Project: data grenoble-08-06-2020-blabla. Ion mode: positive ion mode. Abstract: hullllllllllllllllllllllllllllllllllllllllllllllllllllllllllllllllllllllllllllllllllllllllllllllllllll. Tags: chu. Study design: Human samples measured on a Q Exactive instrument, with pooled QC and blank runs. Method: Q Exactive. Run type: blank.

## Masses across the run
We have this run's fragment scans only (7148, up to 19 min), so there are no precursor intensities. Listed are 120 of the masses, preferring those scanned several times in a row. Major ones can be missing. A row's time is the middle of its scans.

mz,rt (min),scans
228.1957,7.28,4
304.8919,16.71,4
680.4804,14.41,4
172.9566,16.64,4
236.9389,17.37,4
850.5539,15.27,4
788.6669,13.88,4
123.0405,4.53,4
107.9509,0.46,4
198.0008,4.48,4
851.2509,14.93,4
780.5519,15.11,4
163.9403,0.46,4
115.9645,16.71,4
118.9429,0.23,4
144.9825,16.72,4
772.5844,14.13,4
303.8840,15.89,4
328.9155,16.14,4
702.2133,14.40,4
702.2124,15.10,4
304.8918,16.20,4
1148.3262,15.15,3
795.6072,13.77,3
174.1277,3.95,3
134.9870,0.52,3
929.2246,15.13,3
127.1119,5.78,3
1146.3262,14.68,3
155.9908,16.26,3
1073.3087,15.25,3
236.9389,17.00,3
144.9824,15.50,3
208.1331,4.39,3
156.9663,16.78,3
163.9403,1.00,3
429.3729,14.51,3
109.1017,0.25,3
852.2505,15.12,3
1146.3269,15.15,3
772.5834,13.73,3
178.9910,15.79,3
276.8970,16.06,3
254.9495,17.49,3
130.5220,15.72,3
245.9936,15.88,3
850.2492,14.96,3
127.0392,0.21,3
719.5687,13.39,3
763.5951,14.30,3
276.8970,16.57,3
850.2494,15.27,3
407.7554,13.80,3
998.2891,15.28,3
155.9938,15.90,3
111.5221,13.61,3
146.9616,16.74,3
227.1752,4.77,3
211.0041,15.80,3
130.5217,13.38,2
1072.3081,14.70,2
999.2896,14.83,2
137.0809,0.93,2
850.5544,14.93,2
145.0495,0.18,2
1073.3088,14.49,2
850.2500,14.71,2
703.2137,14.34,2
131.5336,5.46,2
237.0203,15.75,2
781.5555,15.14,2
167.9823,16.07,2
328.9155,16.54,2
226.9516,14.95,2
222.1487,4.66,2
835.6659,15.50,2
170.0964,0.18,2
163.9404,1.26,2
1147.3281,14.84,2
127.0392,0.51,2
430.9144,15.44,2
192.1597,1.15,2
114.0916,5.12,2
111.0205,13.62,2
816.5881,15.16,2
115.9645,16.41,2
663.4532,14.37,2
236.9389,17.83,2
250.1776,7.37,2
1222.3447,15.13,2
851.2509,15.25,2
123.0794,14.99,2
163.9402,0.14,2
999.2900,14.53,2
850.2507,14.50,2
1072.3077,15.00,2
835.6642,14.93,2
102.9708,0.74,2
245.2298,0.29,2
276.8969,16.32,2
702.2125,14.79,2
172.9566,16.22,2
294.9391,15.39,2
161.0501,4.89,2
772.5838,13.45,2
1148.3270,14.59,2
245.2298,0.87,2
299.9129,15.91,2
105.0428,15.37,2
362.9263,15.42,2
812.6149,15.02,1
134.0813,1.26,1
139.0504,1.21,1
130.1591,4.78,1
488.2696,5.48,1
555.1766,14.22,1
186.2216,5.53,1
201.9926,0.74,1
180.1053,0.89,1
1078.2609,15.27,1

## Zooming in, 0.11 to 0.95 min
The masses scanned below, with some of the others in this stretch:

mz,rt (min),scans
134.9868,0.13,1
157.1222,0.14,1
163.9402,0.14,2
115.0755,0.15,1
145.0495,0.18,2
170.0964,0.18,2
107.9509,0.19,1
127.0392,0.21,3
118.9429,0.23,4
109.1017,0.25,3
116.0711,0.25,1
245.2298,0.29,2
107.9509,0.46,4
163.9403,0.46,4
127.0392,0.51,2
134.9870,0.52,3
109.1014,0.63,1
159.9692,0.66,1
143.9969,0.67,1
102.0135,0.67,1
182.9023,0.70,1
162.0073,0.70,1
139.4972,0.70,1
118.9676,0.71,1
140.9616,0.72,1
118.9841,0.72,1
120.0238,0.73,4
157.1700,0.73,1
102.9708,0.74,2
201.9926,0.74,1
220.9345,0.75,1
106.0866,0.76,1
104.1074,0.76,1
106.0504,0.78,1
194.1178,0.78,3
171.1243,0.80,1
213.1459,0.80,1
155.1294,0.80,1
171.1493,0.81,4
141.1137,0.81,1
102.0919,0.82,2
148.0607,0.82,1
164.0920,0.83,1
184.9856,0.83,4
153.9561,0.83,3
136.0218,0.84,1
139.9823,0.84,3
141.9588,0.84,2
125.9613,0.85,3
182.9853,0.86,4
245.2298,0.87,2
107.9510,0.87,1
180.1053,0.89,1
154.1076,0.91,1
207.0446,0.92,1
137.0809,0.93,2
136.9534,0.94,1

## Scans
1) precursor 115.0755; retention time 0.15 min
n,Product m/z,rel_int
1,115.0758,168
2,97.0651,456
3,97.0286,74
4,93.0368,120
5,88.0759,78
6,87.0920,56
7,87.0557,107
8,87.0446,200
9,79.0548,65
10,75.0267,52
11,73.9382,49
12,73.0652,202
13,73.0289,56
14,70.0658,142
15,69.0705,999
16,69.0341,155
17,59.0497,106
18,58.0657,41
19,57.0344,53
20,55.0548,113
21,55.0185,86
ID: Mass differences fit H2O to 97.0651, C2H4 to 87.0446, C2H2O to 73.0652, CH2O2 to 69.0705.

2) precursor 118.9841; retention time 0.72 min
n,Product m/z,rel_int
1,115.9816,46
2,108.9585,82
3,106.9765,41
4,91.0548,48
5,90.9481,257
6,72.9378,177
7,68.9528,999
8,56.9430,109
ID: Reads as inorganic or metal-containing ion. (p = 0.65)

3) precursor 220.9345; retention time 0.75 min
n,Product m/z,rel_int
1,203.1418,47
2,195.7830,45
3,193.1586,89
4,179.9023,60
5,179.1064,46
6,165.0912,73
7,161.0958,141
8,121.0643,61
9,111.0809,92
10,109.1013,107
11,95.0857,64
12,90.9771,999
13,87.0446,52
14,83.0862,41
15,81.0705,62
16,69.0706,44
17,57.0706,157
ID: Unassigned.

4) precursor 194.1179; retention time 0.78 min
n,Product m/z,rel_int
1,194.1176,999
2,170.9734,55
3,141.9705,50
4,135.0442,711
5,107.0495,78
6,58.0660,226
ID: [M]+ of C11H16NO2; best candidate, uncertain: (4-carboxyphenyl)methyl-trimethylazanium, C[N+](C)(C)Cc1ccc(C(=O)O)cc1. (p = 0.57).
Ranked candidates for C11H16NO2 [M]+:
- (4-carboxyphenyl)methyl-trimethylazanium, C[N+](C)(C)Cc1ccc(C(=O)O)cc1 (0.57)
- (3-carboxyphenyl)methyl-trimethylazanium, C[N+](C)(C)Cc1cccc(C(=O)O)c1 (0.06)
- not listed (0.37)
Annotated peaks:
- 58.0660 = C3H8N+
- 107.0495 = C7H7O+
- 135.0442 = C8H7O2+
- 194.1176 = precursor

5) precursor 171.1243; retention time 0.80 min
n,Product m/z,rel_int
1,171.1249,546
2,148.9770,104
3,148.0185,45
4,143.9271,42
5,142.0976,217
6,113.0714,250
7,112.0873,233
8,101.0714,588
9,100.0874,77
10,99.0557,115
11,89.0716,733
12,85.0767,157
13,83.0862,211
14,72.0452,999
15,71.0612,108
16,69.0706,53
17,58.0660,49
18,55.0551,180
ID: The ion is C7H15N4O+. (p = 0.94).
Annotated peaks:
- 55.0551 = C4H7+
- 58.0660 = C3H8N+
- 69.0706 = C5H9+
- 71.0612 = C3H7N2+
- 72.0452 = C3H6NO+
- 85.0767 = C4H9N2+
- 89.0716 = C3H9N2O+
- 99.0557 = C4H7N2O+
- 100.0874 = C4H10N3+
- 101.0714 = C4H9N2O+
- 112.0873 = C5H10N3+
- 113.0714 = C5H9N2O+
- 142.0976 = C6H12N3O+
- 171.1249 = precursor

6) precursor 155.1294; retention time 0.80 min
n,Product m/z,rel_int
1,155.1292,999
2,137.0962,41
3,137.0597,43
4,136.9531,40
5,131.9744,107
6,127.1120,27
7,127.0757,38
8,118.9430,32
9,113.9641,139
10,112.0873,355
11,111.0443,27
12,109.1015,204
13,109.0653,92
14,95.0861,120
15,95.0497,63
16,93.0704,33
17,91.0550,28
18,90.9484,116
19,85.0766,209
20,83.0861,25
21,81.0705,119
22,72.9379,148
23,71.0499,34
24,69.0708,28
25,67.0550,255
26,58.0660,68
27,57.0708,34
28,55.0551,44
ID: Tentative composition C7H15N4+. The call may need more than this one scan.

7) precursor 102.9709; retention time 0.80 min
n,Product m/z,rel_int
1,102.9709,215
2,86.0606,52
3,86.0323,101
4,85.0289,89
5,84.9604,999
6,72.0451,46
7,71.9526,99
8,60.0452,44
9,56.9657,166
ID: Mass differences fit H2O to 84.9604, CH2O2 to 56.9657.

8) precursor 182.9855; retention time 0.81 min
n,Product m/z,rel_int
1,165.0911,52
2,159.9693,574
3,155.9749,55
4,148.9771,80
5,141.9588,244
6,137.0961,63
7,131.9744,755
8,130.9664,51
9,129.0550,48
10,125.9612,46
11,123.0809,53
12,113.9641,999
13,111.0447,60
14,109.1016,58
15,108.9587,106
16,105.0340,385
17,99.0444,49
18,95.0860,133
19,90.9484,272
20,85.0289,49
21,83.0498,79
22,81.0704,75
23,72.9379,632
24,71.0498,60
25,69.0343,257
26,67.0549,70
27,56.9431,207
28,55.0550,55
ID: Reads as inorganic or metal-containing ion. This scan alone may not settle the call. (p = 0.74)

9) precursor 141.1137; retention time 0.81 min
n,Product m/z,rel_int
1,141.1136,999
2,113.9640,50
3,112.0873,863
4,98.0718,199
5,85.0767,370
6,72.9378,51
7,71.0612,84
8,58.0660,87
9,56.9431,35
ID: Neutral formula C6H12N4 ([M+H]+); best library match Methenamine, SMILES C1N2CN3CN1CN(C2)C3. Stereochemistry is not determined.
Annotated peaks:
- 58.0660 = C3H8N+
- 71.0612 = C3H7N2+
- 85.0767 = C4H9N2+
- 98.0718 = C4H8N3+
- 112.0873 = C5H10N3+
- 141.1136 = precursor

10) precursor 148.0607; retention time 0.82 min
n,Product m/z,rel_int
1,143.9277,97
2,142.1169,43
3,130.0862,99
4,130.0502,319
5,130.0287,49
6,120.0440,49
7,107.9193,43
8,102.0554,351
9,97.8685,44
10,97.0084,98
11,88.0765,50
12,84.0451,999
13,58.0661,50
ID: [M+H]+ of C5H9NO4, probably glutamic acid, NC(CCC(=O)O)C(=O)O. (p = 0.90). Likely class: Carboxylic acids and derivatives.
Ranked candidates for C5H9NO4 [M+H]+:
- glutamic acid, NC(CCC(=O)O)C(=O)O (0.90)
- not listed (0.10)
Annotated peaks:
- 58.0661 = C3H8N+
- 84.0451 = C4H6NO+
- 102.0554 = C4H8NO2+
- 130.0502 = C5H8NO3+

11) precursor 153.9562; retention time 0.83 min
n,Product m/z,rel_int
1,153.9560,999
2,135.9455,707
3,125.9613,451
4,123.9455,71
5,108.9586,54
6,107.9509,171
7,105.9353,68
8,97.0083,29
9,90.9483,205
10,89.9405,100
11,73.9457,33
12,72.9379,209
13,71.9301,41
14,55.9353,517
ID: Reads as inorganic or metal-containing ion. (p = 0.80)

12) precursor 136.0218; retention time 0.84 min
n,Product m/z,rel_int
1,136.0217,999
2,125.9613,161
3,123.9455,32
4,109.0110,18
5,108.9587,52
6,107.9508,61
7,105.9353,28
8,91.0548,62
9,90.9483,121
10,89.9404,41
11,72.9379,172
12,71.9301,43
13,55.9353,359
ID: Reads as inorganic or metal-containing ion. (p = 0.80)

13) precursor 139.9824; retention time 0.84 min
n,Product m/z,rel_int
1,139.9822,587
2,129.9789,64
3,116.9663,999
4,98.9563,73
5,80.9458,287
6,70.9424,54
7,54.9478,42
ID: Reads as inorganic or metal-containing ion. (p = 0.80)

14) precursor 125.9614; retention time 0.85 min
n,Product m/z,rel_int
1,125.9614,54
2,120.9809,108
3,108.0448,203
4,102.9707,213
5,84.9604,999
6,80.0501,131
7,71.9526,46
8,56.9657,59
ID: Reads as inorganic or metal-containing ion. (p = 0.80)

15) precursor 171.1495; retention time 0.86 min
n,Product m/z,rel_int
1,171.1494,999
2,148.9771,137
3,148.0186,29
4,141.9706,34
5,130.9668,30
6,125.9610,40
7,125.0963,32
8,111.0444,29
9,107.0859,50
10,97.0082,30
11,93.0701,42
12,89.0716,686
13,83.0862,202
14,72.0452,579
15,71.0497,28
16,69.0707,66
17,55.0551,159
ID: Likely formula C9H18N2O ([M+H]+, ion C9H19N2O+). (p = 0.89).
Ranked candidates for C9H18N2O [M+H]+:
- 3-Cyclohexyl-1,1-dimethylurea, CN(C)C(=O)NC1CCCCC1 (0.48)
- not listed (0.52)
Annotated peaks:
- 55.0551 = C4H7+
- 69.0707 = C5H9+
- 71.0497 = C4H7O+
- 72.0452 = C3H6NO+
- 83.0862 = C6H11+
- 89.0716 = C3H9N2O+
- 93.0701 = C7H9+
- 107.0859 = C8H11+
- 125.0963 = C8H13O+
- 171.1494 = precursor

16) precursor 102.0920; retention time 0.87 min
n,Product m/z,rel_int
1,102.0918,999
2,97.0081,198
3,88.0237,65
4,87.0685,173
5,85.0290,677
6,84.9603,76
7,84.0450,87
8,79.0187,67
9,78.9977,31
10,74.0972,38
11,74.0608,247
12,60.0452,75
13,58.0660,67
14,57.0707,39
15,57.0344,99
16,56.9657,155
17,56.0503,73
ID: Tentative composition C5H12NO+.

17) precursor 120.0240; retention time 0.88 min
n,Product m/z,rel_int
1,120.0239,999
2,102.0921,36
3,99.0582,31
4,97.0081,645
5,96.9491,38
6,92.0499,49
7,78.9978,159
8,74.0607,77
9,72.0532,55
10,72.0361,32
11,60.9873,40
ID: Unknown.

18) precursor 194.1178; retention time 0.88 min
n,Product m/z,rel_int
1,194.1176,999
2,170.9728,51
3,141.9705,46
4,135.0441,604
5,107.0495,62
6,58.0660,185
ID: [M]+ of C11H16NO2; best candidate, uncertain: (4-carboxyphenyl)methyl-trimethylazanium, C[N+](C)(C)Cc1ccc(C(=O)O)cc1. (p = 0.57).
Ranked candidates for C11H16NO2 [M]+:
- (4-carboxyphenyl)methyl-trimethylazanium, C[N+](C)(C)Cc1ccc(C(=O)O)cc1 (0.57)
- (3-carboxyphenyl)methyl-trimethylazanium, C[N+](C)(C)Cc1cccc(C(=O)O)c1 (0.06)
- not listed (0.37)
Annotated peaks:
- 58.0660 = C3H8N+
- 107.0495 = C7H7O+
- 135.0441 = C8H7O2+
- 194.1176 = precursor

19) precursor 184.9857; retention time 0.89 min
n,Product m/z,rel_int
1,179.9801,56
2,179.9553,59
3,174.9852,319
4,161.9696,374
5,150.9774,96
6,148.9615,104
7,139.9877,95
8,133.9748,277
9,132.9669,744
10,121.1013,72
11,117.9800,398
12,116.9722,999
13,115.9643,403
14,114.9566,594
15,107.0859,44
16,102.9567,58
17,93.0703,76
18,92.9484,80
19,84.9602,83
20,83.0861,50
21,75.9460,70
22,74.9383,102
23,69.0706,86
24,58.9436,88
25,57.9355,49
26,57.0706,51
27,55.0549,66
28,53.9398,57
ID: Reads as inorganic or metal-containing ion. (p = 0.80)

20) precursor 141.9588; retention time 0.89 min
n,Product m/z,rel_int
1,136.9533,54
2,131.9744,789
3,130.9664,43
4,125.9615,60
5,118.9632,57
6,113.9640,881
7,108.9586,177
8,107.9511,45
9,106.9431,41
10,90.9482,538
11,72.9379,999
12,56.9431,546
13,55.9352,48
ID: Reads as inorganic or metal-containing ion. (p = 0.80)

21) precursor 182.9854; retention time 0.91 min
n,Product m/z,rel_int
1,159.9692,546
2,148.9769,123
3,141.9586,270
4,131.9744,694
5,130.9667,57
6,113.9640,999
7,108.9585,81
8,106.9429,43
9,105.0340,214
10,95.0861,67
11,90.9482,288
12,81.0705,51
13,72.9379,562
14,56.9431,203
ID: Reads as inorganic or metal-containing ion. This scan alone may not settle the call. (p = 0.76)

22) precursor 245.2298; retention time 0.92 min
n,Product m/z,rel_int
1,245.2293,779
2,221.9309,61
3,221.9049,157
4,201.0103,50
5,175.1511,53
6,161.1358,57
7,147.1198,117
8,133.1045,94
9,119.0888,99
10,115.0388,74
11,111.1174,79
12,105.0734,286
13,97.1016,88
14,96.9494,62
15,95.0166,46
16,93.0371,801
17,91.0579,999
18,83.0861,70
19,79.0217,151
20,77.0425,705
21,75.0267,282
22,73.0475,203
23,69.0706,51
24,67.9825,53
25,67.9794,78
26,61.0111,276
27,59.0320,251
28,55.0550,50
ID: Not annotated.

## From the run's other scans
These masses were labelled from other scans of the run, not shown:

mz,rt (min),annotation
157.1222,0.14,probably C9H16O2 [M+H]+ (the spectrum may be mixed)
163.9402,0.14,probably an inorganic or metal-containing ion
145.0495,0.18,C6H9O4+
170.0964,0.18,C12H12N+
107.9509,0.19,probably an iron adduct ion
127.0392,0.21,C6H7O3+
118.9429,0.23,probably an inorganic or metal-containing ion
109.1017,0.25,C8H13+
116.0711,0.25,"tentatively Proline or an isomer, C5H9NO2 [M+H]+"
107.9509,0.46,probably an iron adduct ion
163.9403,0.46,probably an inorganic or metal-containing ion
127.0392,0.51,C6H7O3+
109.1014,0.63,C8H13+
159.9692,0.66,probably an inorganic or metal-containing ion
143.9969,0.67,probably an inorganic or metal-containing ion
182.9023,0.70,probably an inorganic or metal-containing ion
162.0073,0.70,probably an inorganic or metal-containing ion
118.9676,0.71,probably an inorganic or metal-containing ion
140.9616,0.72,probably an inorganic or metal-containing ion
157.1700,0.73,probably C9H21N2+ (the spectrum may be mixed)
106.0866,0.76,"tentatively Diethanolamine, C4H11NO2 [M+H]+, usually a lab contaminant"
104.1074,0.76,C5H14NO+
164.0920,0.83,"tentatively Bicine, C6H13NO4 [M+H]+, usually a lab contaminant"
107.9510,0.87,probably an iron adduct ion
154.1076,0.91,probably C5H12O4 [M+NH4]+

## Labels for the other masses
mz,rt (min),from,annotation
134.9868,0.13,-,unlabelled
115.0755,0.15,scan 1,unlabelled
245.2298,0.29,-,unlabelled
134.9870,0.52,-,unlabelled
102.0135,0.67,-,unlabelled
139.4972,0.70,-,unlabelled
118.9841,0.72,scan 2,probably an inorganic or metal-containing ion
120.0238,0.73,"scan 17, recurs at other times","unlabelled (perhaps background, or a peak's tail)"
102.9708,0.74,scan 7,unlabelled
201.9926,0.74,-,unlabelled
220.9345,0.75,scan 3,unlabelled
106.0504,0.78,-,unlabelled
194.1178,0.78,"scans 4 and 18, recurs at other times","tentatively (4-carboxyphenyl)methyl-trimethylazanium, C11H16NO2 [M]+, usually a lab contaminant (perhaps background, or a peak's tail)"
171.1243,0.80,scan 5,C7H15N4O+
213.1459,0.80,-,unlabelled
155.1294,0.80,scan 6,tentatively C7H15N4+
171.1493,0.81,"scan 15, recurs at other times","probably C9H18N2O [M+H]+ (perhaps background, or a peak's tail)"
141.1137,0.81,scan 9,"putatively Methenamine, C6H12N4 [M+H]+, usually a lab contaminant"
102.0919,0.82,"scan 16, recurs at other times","tentatively C5H12NO+ (perhaps background, or a peak's tail)"
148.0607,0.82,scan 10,"likely glutamic acid, C5H9NO4 [M+H]+"
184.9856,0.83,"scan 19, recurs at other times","probably an inorganic or metal-containing ion (perhaps background, or a peak's tail)"
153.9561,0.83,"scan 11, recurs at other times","probably an inorganic or metal-containing ion (perhaps background, or a peak's tail)"
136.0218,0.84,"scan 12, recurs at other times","probably an inorganic or metal-containing ion (perhaps background, or a peak's tail)"
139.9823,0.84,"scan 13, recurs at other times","probably an inorganic or metal-containing ion (perhaps background, or a peak's tail)"
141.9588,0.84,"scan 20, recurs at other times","probably an inorganic or metal-containing ion (perhaps background, or a peak's tail)"
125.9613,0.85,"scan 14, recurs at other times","probably an inorganic or metal-containing ion (perhaps background, or a peak's tail)"
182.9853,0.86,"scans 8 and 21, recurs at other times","probably an inorganic or metal-containing ion (perhaps background, or a peak's tail)"
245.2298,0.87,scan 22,unlabelled
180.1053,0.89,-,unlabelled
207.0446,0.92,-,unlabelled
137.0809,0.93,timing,probably [M+H]+ of the molecule that gives 154.1076 (C5H12O4)
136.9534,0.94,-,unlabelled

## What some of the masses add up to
- At 0.91 min, 2 masses probably come from one molecule, C5H12O4: 154.1076 [M+NH4]+ and 137.0809 [M+H]+.